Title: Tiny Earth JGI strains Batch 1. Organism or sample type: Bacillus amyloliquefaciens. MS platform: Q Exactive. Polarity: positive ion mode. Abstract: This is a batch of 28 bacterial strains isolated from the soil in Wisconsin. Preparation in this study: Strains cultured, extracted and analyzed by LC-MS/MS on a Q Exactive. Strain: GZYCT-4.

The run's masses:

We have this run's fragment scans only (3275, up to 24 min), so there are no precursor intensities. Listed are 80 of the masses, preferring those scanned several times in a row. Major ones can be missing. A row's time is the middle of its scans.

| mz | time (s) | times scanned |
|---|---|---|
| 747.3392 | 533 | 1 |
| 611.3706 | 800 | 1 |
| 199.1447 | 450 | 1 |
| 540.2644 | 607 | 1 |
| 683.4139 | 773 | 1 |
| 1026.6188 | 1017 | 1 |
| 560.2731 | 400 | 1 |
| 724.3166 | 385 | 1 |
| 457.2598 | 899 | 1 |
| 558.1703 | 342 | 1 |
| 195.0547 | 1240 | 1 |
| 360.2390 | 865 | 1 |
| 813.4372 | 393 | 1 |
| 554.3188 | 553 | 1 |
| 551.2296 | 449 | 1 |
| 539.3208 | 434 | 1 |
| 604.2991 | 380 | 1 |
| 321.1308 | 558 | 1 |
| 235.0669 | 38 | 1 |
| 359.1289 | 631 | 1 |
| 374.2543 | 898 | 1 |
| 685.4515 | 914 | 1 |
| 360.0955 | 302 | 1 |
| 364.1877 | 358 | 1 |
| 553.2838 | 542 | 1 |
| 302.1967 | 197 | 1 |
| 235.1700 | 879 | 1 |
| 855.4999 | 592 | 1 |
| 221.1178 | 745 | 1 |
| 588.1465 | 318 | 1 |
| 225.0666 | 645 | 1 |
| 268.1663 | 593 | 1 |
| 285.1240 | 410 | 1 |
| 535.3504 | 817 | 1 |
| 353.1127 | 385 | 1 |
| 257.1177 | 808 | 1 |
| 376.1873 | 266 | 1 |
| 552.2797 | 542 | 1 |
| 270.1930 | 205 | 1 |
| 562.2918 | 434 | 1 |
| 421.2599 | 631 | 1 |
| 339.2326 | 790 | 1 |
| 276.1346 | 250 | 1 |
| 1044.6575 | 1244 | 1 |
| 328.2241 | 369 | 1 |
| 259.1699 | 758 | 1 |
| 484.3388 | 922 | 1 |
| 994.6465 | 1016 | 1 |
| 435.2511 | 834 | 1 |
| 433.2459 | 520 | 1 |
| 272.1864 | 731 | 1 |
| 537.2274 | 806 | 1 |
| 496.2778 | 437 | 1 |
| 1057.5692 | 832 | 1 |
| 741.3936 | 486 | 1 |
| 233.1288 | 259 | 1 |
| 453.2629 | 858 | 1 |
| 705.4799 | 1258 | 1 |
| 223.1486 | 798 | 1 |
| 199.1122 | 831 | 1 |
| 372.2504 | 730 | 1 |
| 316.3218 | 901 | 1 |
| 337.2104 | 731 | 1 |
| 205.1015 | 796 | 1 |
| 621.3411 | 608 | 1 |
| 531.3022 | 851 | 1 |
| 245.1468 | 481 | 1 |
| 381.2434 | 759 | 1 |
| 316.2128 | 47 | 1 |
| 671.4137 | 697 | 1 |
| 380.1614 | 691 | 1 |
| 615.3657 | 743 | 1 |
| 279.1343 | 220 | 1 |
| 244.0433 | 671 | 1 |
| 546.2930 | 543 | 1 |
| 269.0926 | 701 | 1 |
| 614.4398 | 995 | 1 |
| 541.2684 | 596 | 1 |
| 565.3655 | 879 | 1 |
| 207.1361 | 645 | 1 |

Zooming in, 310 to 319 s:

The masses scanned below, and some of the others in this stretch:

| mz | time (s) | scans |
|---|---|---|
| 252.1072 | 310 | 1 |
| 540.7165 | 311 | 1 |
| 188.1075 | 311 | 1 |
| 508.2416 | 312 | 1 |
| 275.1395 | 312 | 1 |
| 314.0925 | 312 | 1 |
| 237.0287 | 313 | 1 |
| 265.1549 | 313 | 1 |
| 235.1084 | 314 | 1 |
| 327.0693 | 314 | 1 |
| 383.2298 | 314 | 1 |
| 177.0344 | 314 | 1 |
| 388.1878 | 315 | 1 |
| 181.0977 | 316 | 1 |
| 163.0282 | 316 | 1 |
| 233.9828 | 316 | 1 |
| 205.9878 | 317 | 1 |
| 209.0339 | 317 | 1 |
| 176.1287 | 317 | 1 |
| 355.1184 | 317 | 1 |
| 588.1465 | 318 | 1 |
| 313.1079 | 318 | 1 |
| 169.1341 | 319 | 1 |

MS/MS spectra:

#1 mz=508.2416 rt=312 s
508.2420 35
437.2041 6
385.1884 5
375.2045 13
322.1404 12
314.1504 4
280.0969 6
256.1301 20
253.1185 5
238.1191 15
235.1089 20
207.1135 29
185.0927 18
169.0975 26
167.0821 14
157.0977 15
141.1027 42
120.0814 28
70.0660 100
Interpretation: Ion C23H34N5O8+, likely [M+H]+ of C23H33N5O8; structure open. (p = 0.94). Likely class: Polypeptides.
Peak formulas, by exact mass:
70.0660 = C4H8N+
120.0814 = C8H10N+
141.1027 = C7H13N2O+
157.0977 = C7H13N2O2+
167.0821 = C8H11N2O2+
169.0975 = C8H13N2O2+
185.0927 = C8H13N2O3+
207.1135 = C11H15N2O2+
235.1089 = C12H15N2O3+
238.1191 = C11H16N3O3+
253.1185 = C12H17N2O4+
256.1301 = C11H18N3O4+
314.1504 = C17H20N3O3+
322.1404 = C15H20N3O5+
375.2045 = C19H27N4O4+
385.1884 = C20H25N4O4+
437.2041 = C20H29N4O7+ loss of C3H5NO
508.2420 = precursor
Ranked candidates for C23H33N5O8 [M+H]+:
CC(N)C(=O)N1CCCC1C(=O)NC(CO)C(=O)NC(Cc1ccccc1)C(=O)NC(CO)C(=O)O (in silico) (20%)
not listed (80%)

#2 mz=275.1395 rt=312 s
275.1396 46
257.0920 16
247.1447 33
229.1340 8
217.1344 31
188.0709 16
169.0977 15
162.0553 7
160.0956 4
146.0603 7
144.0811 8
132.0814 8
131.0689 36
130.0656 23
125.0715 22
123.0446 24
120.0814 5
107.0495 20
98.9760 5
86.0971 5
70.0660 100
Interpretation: Ion C15H19N2O3+, likely [M+H]+ of C15H18N2O3; structure open. (p = 0.82).
Peak formulas, by exact mass:
70.0660 = C4H8N+
86.0971 = C5H12N+
107.0495 = C7H7O+
120.0814 = C8H10N+
123.0446 = C7H7O2+
125.0715 = C6H9N2O+
130.0656 = C9H8N+
132.0814 = C9H10N+
144.0811 = C10H10N+
146.0603 = C9H8NO+
162.0553 = C9H8NO2+
169.0977 = C8H13N2O2+
188.0709 = C11H10NO2+ loss of C4H9NO
217.1344 = C13H17N2O+ loss of C2H2O2
229.1340 = C14H17N2O+ loss of CH2O2
247.1447 = C14H19N2O2+ loss of CO
275.1396 = precursor

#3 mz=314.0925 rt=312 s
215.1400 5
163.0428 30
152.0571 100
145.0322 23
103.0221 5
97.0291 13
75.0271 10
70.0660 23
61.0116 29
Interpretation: [M+H]+ of C11H15N5O4S, probably CSCC1OC(n2cnc3c(=O)[nH]c(N)nc32)C(O)C1O. (p = 0.73). Likely class: 5'-deoxyribonucleosides.
Peak formulas, by exact mass:
61.0116 = C2H5S+
70.0660 = C4H8N+
75.0271 = C3H7S+
97.0291 = C5H5O2+
103.0221 = C4H7OS+
145.0322 = C6H9O2S+
152.0571 = C5H6N5O+ protonated guanine
163.0428 = C6H11O3S+
Ranked candidates for C11H15N5O4S [M+H]+:
CSCC1OC(n2cnc3c(=O)[nH]c(N)nc32)C(O)C1O (73%)
not listed (27%)

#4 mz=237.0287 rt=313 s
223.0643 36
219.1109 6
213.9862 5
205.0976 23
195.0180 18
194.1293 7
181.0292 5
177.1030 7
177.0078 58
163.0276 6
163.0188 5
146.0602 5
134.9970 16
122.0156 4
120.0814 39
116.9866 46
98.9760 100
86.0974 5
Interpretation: Likely calcium adduct ion: CaC7H12NO4Na+. This scan alone may not settle the call. (p = 0.75)

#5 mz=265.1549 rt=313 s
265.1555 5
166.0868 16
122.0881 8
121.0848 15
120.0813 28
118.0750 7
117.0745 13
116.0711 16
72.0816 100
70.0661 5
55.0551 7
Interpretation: Likely Valylphenylalanine, CC(C)C(N)C(=O)NC(Cc1ccccc1)C(=O)O or a close isomer (C14H20N2O3, [M+H]+). (p = 0.74). Likely class: Carboxylic acids and derivatives.
Peak formulas, by exact mass:
55.0551 = C4H7+
70.0661 = C4H8N+
72.0816 = C4H10N+
116.0711 = C5H10NO2+
120.0813 = C8H10N+
166.0868 = C9H12NO2+ loss of C5H9NO
265.1555 = precursor

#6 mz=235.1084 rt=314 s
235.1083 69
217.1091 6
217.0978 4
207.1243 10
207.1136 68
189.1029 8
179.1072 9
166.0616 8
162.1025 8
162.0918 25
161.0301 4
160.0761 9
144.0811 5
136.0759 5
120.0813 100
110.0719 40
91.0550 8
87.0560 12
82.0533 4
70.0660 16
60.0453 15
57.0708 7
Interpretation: Tentatively CYCLO(-PHE-SER), O=C1NC(Cc2ccccc2)C(=O)NC1CO or a related isomer (C12H14N2O3, [M+H]+). (p = 0.59). Likely class: Carboxylic acids and derivatives.
Peak formulas, by exact mass:
57.0708 = C4H9+
60.0453 = C2H6NO+
70.0660 = C4H8N+
87.0560 = C3H7N2O+
91.0550 = C7H7+
120.0813 = C8H10N+
136.0759 = C8H10NO+ loss of C4H5NO2
144.0811 = C10H10N+ loss of C2H5NO3
160.0761 = C10H10NO+ loss of C2H5NO2
162.0918 = C10H12NO+ loss of C2H3NO2
179.1072 = C11H15O2+ loss of CN2O
189.1029 = C11H13N2O+ loss of CH2O2
207.1136 = C11H15N2O2+ loss of CO
217.0978 = C12H13N2O2+ loss of H2O
235.1083 = precursor

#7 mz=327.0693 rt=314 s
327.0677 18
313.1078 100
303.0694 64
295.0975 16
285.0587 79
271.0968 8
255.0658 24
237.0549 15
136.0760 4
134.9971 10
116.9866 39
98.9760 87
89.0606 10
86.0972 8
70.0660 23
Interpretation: Precursor loses C2H2O to 285.0587. Low-mass fragments fit 86.0972 C5H12N+.

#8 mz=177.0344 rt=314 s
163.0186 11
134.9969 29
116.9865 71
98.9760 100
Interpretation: Likely calcium adduct ion: CaC7H9N2O+. (p = 0.73)

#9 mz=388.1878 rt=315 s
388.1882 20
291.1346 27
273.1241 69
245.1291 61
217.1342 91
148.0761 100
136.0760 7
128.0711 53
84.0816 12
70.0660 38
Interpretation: Ion formula probably C20H26N3O5+. (p = 0.79). Likely class: Carboxylic acids and derivatives.
Peak formulas, by exact mass:
70.0660 = C4H8N+
84.0816 = C5H10N+
128.0711 = C6H10NO2+
136.0760 = C8H10NO+
148.0761 = C9H10NO+
217.1342 = C13H17N2O+
245.1291 = C14H17N2O2+
273.1241 = C15H17N2O3+
291.1346 = C15H19N2O4+ loss of C5H7NO
388.1882 = precursor

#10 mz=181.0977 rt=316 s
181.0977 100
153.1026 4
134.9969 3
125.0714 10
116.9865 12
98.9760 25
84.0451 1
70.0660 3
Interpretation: Ion formula probably C9H13N2O2+. May be an in-source fragment.

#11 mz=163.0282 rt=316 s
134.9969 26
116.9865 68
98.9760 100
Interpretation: Reads as inorganic or metal-containing ion. (p = 0.80)

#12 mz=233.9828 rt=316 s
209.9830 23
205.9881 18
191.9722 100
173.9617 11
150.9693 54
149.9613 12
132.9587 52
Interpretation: Reads as inorganic or metal-containing ion. (p = 0.80)

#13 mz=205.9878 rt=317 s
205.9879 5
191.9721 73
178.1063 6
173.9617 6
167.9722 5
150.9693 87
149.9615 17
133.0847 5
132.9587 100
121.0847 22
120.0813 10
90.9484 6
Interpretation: Reads as inorganic or metal-containing ion. (p = 0.80)

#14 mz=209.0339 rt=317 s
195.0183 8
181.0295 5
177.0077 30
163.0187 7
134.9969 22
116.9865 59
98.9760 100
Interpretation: Likely calcium adduct ion: CaC5H13O6+. (p = 0.86)

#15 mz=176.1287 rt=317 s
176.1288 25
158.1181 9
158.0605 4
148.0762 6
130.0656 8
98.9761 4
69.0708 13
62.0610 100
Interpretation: Ion C8H18NO3+, likely [M+H]+ of C8H17NO3; structure open. (p = 0.97). Likely class: Organonitrogen compounds.
Peak formulas, by exact mass:
62.0610 = C2H8NO+
69.0708 = C5H9+
158.1181 = C8H16NO2+ loss of H2O
176.1288 = precursor

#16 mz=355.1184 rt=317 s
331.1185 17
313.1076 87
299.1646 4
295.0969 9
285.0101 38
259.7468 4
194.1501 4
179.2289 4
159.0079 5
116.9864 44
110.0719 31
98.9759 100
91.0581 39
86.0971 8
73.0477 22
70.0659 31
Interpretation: Precursor loses C2H2O to 313.1076. Low-mass fragments fit 110.0719 C5H8N3+, 86.0971 C5H12N+. Often a marker: 110.0719 (histidine immonium); isomers are possible.

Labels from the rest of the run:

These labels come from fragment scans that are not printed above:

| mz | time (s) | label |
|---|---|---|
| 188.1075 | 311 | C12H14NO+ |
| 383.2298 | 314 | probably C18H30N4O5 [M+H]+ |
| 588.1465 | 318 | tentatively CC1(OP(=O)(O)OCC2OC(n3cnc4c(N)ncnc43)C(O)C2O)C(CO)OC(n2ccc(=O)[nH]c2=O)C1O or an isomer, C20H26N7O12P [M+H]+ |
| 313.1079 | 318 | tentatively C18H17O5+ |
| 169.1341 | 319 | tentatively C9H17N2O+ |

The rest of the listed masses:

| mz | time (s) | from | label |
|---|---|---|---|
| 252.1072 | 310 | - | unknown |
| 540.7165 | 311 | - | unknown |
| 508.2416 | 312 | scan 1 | probably C23H33N5O8 [M+H]+ |
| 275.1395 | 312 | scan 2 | probably C15H18N2O3 [M+H]+ |
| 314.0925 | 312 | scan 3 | likely CSCC1OC(n2cnc3c(=O)[nH]c(N)nc32)C(O)C1O, C11H15N5O4S [M+H]+ |
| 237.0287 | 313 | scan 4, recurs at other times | probably a calcium adduct ion (perhaps background, or a peak's tail) |
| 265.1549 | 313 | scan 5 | likely Valylphenylalanine or an isomer, C14H20N2O3 [M+H]+ |
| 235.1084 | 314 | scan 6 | tentatively CYCLO(-PHE-SER) or an isomer, C12H14N2O3 [M+H]+ |
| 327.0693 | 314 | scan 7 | unknown |
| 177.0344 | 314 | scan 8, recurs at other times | probably a calcium adduct ion (perhaps background, or a peak's tail) |
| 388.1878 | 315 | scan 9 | tentatively C20H26N3O5+ |
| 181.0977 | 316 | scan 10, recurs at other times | tentatively C9H13N2O2+ (perhaps background, or a peak's tail) |
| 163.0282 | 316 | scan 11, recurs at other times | probably an inorganic or metal-containing ion (perhaps background, or a peak's tail) |
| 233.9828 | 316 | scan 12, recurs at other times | probably an inorganic or metal-containing ion (perhaps background, or a peak's tail) |
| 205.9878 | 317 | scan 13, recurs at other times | probably an inorganic or metal-containing ion (perhaps background, or a peak's tail) |
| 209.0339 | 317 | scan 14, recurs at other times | probably a calcium adduct ion (perhaps background, or a peak's tail) |
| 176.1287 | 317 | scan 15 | probably C8H17NO3 [M+H]+ |
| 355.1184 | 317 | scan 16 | unknown |